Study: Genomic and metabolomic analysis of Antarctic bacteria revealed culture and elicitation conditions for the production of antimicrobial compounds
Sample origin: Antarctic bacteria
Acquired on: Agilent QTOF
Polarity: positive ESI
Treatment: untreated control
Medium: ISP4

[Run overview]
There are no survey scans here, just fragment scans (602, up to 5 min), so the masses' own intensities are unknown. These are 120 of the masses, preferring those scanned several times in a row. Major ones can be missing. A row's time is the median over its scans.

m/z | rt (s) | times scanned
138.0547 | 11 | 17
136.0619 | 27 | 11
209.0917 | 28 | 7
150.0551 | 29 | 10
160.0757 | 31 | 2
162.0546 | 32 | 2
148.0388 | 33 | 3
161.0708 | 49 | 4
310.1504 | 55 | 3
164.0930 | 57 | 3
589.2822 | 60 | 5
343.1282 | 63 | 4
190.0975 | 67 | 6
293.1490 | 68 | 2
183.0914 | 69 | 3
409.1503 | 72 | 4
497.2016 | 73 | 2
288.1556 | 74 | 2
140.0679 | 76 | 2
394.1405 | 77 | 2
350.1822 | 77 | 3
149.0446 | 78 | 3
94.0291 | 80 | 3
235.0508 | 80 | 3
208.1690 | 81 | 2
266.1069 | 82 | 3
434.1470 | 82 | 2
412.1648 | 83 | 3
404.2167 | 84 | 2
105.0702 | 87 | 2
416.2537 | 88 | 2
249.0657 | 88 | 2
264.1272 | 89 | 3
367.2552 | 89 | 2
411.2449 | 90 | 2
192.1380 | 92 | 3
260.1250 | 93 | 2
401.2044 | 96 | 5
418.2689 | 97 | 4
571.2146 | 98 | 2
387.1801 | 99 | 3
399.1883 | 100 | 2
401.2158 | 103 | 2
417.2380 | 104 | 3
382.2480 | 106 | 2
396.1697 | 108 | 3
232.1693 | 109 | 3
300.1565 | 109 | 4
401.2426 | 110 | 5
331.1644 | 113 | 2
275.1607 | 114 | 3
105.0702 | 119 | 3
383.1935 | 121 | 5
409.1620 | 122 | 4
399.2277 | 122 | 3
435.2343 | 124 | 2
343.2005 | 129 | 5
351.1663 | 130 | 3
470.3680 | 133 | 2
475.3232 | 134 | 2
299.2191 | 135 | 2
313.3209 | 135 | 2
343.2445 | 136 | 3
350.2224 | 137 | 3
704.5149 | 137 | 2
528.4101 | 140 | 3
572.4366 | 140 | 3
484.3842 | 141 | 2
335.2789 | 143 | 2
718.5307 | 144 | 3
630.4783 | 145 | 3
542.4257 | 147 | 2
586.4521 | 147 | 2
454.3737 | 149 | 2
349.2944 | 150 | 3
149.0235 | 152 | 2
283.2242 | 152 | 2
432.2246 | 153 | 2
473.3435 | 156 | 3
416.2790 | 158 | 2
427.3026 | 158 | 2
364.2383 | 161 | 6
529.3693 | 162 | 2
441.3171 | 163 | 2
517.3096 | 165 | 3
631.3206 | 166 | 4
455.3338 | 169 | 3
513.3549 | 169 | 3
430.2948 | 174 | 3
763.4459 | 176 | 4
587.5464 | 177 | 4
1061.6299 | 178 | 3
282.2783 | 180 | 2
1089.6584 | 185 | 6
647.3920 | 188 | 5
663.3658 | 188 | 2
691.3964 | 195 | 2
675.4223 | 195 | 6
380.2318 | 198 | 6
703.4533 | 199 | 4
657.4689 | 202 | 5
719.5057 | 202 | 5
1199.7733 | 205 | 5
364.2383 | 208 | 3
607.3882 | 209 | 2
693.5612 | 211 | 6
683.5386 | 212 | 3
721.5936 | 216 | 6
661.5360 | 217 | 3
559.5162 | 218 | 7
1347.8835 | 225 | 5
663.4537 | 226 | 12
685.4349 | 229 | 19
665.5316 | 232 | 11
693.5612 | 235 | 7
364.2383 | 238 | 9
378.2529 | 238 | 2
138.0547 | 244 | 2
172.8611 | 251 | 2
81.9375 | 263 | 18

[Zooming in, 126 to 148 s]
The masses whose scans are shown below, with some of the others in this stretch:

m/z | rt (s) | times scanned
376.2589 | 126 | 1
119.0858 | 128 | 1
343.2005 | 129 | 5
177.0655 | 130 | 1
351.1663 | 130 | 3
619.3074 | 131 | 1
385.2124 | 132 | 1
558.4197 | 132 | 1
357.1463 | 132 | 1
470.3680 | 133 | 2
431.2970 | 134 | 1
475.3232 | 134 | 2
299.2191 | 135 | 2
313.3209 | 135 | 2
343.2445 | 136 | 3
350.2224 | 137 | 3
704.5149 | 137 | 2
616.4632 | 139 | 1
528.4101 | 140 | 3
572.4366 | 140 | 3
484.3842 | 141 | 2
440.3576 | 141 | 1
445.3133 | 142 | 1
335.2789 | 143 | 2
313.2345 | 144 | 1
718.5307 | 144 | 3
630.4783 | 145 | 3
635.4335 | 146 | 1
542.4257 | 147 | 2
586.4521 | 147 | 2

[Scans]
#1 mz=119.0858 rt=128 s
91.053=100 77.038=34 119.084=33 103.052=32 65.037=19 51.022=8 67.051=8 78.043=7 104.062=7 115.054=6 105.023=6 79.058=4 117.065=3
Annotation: Composition C9H11+; not identified further. Likely class: Benzene and substituted derivatives.
Peak assignments:
51.022 C4H3+ loss of C5H8
65.037 C5H5+ loss of C4H6
77.038 C6H5+ loss of C3H6
91.053 C7H7+ loss of C2H4
119.084 precursor

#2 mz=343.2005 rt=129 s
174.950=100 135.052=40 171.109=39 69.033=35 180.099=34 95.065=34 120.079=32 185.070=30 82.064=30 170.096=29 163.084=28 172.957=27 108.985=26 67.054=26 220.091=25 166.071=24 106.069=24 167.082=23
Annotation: Low-mass fragments fit 170.096 C12H12N+.

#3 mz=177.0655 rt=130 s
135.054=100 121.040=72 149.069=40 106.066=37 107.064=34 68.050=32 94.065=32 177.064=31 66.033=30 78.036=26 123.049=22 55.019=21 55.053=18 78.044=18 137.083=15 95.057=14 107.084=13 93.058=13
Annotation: Composition C9H9N2O2+; not identified further.
Peak assignments:
55.019 C3H3O+ loss of C6H6N2O
66.033 C4H4N+ loss of C5H5NO2
68.050 C4H6N+ loss of C5H3NO2
94.065 C6H8N+ loss of C3HNO2
106.066 C7H8N+ loss of C2HNO2
121.040 C6H5N2O+ loss of C3H4O
135.054 C7H7N2O+ loss of C2H2O
149.069 C8H9N2O+ loss of CO
177.064 precursor

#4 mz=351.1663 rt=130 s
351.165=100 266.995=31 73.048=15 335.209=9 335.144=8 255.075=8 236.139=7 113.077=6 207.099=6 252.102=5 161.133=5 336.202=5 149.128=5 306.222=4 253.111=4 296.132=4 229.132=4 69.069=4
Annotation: Low-mass fragments fit 161.133 C12H17+, 69.069 C5H9+.

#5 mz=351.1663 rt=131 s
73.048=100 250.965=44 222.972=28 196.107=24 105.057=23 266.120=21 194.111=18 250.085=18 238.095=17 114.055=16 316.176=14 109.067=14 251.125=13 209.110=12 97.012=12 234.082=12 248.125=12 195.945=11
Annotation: Low-mass fragments fit 114.055 C5H8NO2+.

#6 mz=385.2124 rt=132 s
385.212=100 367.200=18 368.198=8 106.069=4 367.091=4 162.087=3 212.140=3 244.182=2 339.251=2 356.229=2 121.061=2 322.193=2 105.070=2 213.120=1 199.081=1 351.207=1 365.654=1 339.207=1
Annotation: Neutral losses: H2O to 367.200. Low-mass fragments fit 105.070 C8H9+.

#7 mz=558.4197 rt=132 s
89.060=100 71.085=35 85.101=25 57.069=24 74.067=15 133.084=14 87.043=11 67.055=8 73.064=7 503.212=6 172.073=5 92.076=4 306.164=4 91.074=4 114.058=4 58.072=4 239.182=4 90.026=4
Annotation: [M+NH4]+ of C27H56O10; best candidate, uncertain: CCCCCCCCCOCCOCCOCCOCCOCCOCCOCCOCCOCCO. Likely class: Organooxygen compounds.
Peak assignments:
57.069 C4H9+
67.055 C5H7+
71.085 C5H11+
73.064 C4H9O+
85.101 C6H13+
87.043 C4H7O2+
89.060 C4H9O2+
91.074 C4H11O2+
133.084 C6H13O3+
Ranked candidates for C27H56O10 [M+NH4]+:
CCCCCCCCCOCCOCCOCCOCCOCCOCCOCCOCCOCCO: 0.68
not listed: 0.32

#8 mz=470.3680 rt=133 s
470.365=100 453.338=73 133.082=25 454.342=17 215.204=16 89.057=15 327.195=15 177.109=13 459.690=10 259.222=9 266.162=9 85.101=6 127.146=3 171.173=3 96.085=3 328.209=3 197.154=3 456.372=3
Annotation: Ion formula probably C23H52NO8+. A better scan would help confirm this.

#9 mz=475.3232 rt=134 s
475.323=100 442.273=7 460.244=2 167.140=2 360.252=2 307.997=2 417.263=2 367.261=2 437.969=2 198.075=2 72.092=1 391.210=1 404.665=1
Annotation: Composition C23H48NaO8+; not identified further. Another ion of the same compound would help confirm this.

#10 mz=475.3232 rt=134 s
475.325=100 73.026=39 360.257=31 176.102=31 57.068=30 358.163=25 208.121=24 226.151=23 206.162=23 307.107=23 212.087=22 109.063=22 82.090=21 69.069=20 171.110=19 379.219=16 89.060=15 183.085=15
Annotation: Composition C23H48NaO8+; not identified further. Another ion of the same compound would help confirm this.

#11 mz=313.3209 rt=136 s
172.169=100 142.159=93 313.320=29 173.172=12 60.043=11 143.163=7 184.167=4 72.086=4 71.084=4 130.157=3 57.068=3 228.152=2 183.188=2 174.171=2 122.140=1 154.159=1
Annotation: C19H41N2O+; most likely C19H40N2O as [M+H]+. No structure assigned. Likely class: Carboxylic acids and derivatives.
Peak assignments:
60.043 C2H6NO+
142.159 C9H20N+ loss of C10H21NO
172.169 C10H22NO+ loss of C9H19N
313.320 precursor
Ranked candidates for C19H40N2O [M+H]+:
CCCCCCCCNCCC(=O)NCCCCCCCC (in silico): 0.10
not listed: 0.90

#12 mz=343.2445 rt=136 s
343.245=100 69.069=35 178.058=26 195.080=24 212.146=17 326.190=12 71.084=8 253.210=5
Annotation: Composition C17H36NaO5+; not identified further. Another ion of the same compound would help confirm this.

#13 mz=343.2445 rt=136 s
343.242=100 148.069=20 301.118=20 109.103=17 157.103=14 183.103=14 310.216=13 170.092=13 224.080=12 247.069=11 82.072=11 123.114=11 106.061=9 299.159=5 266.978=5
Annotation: Composition C17H36NaO5+; not identified further. Another ion of the same compound would help confirm this.

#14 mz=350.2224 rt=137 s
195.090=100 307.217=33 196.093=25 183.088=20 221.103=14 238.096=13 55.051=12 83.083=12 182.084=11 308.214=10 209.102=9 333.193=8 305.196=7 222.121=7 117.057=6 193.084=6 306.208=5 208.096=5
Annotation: Ion formula probably C22H28N3O+.
Peak assignments:
195.090 C13H11N2+ loss of C9H17NO
238.096 C14H12N3O+ loss of C8H16
307.217 C21H27N2+ loss of HNCO
308.214 C20H26N3+ loss of C2H2O
333.193 C22H25N2O+ loss of NH3
Ranked candidates for C22H27N3O [M+H]+:
O=C(CC1CCCC1)N1CCC2(CC1)Nc1ccccc1-n1cccc12: 0.33
not listed: 0.67

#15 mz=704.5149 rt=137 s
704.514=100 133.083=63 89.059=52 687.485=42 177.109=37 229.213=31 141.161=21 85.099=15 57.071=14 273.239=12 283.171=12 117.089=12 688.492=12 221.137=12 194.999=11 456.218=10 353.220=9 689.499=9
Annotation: Composition C38H75NO8P+; not identified further. A better scan would help confirm this.

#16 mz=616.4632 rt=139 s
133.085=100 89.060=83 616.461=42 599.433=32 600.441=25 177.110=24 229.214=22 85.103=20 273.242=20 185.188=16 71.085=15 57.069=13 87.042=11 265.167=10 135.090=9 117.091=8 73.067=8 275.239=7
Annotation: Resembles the [M+NH4]+ spectrum of Polidocanol (CCCCCCCCCCCCOCCOCCOCCOCCOCCOCCOCCOCCOCCO, m/z 600.4681); the precursor differs by +O. 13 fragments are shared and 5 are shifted. Ion C30H66NO11+, neutral C30H62O11. The link is tentative.
Peak assignments:
57.069 C4H9+
71.085 C5H11+
87.042 C4H7O2+
89.060 C4H9O2+
117.091 C6H13O2+
133.085 C6H13O3+
185.188 C12H25O+
229.214 C14H29O2+
273.242 C16H33O3+
599.433 C30H63O11+ loss of NH3
616.461 precursor

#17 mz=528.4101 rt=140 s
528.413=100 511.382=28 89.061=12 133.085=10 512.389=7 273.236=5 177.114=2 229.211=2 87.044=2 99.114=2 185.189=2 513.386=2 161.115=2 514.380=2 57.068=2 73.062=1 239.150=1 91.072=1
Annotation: C26H58NO9+; most likely C26H54O9 as [M+NH4]+. No structure assigned. Likely class: Organooxygen compounds. A better scan would help confirm this.
Peak assignments:
57.068 C4H9+
87.044 C4H7O2+
133.085 C6H13O3+
185.189 C12H25O+
239.150 C10H23O6+
511.382 C26H55O9+ loss of NH3
528.413 precursor
Ranked candidates for C26H54O9 [M+NH4]+:
CCCCCCCCCCOCCOCCOCCOCCOCCOCCOCCOCCO: 0.47
not listed: 0.53

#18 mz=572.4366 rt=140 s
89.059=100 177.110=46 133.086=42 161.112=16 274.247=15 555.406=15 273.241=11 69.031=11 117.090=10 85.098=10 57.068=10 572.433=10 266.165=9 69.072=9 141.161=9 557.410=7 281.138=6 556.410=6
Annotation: C28H62NO10+; most likely C28H58O10 as [M+NH4]+. No structure assigned. Likely class: Organooxygen compounds.
Peak assignments:
57.068 C4H9+
89.059 C4H9O2+
117.090 C6H13O2+
133.086 C6H13O3+
273.241 C16H33O3+
281.138 C15H21O5+
555.406 C28H59O10+ loss of NH3
572.433 precursor
Ranked candidates for C28H58O10 [M+NH4]+:
CCCCCCCCCCOCCOCCOCCOCCOCCOCCOCCOCCOCCO: 0.53
CC(C)CCCCCCCOCCOCCOCCOCCOCCOCCOCCOCCOCCO: 0.04
not listed: 0.43

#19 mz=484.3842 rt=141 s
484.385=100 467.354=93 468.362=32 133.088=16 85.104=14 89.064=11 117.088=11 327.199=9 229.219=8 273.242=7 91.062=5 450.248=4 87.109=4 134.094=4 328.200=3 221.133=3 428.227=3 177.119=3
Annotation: Ion formula probably C24H54NO8+. A better scan would help confirm this.
Peak assignments:
327.199 C14H31O8+ loss of C10H23N
467.354 C24H51O8+ loss of NH3
484.385 precursor
Ranked candidates for C24H50O8 [M+NH4]+:
CCCCCCCCCCOCCOCCOCCOCCOCCOCCOCCO: 0.24
not listed: 0.76

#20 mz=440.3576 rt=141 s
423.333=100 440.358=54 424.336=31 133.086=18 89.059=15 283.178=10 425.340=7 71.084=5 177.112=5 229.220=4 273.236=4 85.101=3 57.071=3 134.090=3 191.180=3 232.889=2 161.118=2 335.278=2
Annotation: [M+NH4]+ of C22H46O7; a weak lead is CCCCCCCCCCOCCOCCOCCOCCOCCOCCO or something close to it. Likely class: Organooxygen compounds.
Peak assignments:
71.084 C5H11+
89.059 C4H9O2+
133.086 C6H13O3+
177.112 C8H17O4+
423.333 C22H47O7+ loss of NH3
440.358 precursor

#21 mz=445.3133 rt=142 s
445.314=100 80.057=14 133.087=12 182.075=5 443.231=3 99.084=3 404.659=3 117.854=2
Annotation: Elutes with scan 20, and together they fit one molecule, C22H46O7, as [M+NH4]+ there and [M+Na]+ here. That would make the ion C22H46NaO7+.

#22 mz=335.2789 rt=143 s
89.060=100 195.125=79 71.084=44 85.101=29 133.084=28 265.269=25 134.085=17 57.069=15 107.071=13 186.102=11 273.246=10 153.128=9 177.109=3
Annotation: Low-mass fragments fit 89.060 C4H9O2+, 85.101 C6H13+, 71.084 C5H11+, 57.069 C4H9+. Possible markers: 89.060 (polyethylene glycol unit).

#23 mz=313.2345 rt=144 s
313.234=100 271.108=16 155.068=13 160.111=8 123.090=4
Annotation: Composition C16H34NaO4+; not identified further. Another ion of the same compound would help confirm this.

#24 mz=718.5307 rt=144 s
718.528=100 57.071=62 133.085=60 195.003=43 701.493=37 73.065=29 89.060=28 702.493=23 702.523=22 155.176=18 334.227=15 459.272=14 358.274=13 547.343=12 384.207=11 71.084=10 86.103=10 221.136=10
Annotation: Ion formula probably C35H76NO13+. A better scan would help confirm this.
Peak assignments:
57.071 C4H9+
71.084 C5H11+
73.065 C4H9O+
89.060 C4H9O2+
133.085 C6H13O3+
221.136 C10H21O5+
358.274 C23H36NO2+
702.493 C34H72NO13+ loss of CH4
718.528 precursor

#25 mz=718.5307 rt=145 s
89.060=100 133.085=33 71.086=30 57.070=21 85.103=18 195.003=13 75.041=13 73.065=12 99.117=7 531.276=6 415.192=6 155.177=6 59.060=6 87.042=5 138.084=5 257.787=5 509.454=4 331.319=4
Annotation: C35H76NO13+; most likely C35H72O13 as [M+NH4]+. No structure assigned. Likely class: Organooxygen compounds.
Peak assignments:
57.070 C4H9+
71.086 C5H11+
73.065 C4H9O+
89.060 C4H9O2+
99.117 C7H15+
133.085 C6H13O3+
331.319 C20H43O3+
509.454 C32H61O4+
Ranked candidates for C35H72O13 [M+NH4]+:
CCCCCCCCCCCOCCOCCOCCOCCOCCOCCOCCOCCOCCOCCOCCOCCO: 0.48
not listed: 0.52

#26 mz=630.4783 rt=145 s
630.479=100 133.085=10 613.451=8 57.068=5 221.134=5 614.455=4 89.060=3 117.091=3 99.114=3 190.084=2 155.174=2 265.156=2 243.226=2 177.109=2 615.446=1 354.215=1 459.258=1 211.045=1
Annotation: Ion formula probably C31H68NO11+.
Peak assignments:
57.068 C4H9+
89.060 C4H9O2+
117.091 C6H13O2+
133.085 C6H13O3+
190.084 C11H12NO2+
211.045 C6H11O8+
221.134 C17H17+
265.156 C19H21O+
613.451 C31H65O11+ loss of NH3
630.479 precursor
Ranked candidates for C31H64O11 [M+NH4]+:
CCCCCCCCCCCOCCOCCOCCOCCOCCOCCOCCOCCOCCOCCO: 0.11
CCCCCC(CCCCC)OCCOCCOCCOCCOCCOCCOCCOCCOCCOCCO: 0.03
not listed: 0.86

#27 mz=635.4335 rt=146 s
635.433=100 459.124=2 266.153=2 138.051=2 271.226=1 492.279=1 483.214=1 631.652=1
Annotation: Ion formula probably C31H64NaO11+. Another ion of the same compound would help confirm this.

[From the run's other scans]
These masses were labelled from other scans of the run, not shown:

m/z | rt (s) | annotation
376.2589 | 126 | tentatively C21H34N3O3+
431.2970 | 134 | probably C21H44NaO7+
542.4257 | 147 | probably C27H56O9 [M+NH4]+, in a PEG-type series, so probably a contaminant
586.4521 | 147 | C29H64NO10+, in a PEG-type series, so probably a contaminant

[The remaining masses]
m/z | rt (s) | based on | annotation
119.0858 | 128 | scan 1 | C9H11+
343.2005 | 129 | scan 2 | unknown
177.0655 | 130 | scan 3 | C9H9N2O2+
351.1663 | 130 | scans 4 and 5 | unknown
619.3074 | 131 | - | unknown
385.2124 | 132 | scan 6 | unknown
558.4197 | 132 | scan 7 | tentatively CCCCCCCCCOCCOCCOCCOCCOCCOCCOCCOCCOCCO, C27H56O10 [M+NH4]+, usually a lab contaminant
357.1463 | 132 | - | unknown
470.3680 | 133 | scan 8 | tentatively C23H52NO8+
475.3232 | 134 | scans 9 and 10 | probably C23H48NaO8+
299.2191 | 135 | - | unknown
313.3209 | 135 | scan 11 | probably C19H40N2O [M+H]+
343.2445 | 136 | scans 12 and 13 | probably C17H36NaO5+
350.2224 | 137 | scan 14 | tentatively C22H28N3O+
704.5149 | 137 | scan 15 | probably C38H75NO8P+
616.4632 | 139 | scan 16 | probably C30H62O11 [M+NH4]+, in a PEG-type series, so probably a contaminant
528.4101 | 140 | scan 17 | probably C26H54O9 [M+NH4]+, in a PEG-type series, so probably a contaminant
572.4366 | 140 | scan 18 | probably C28H58O10 [M+NH4]+, in a PEG-type series, so probably a contaminant
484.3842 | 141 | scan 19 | tentatively C24H54NO8+, in a PEG-type series, so probably a contaminant
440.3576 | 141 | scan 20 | tentatively CCCCCCCCCCOCCOCCOCCOCCOCCOCCO or an isomer, C22H46O7 [M+NH4]+, usually a lab contaminant
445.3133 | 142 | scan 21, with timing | probably [M+Na]+ of the molecule that gives 440.3576 (tentatively CCCCCCCCCCOCCOCCOCCOCCOCCOCCO or an isomer), usually a lab contaminant
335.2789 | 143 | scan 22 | unknown
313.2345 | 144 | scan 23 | probably C16H34NaO4+
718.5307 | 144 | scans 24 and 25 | probably C35H72O13 [M+NH4]+
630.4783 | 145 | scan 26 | tentatively C31H68NO11+, in a PEG-type series, so probably a contaminant
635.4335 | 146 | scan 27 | tentatively C31H64NaO11+

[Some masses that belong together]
- At 141 s, 2 masses probably come from one molecule, tentatively CCCCCCCCCCOCCOCCOCCOCCOCCOCCO or an isomer (C22H46O7), usually a lab contaminant: 440.3576 [M+NH4]+ and 445.3133 [M+Na]+.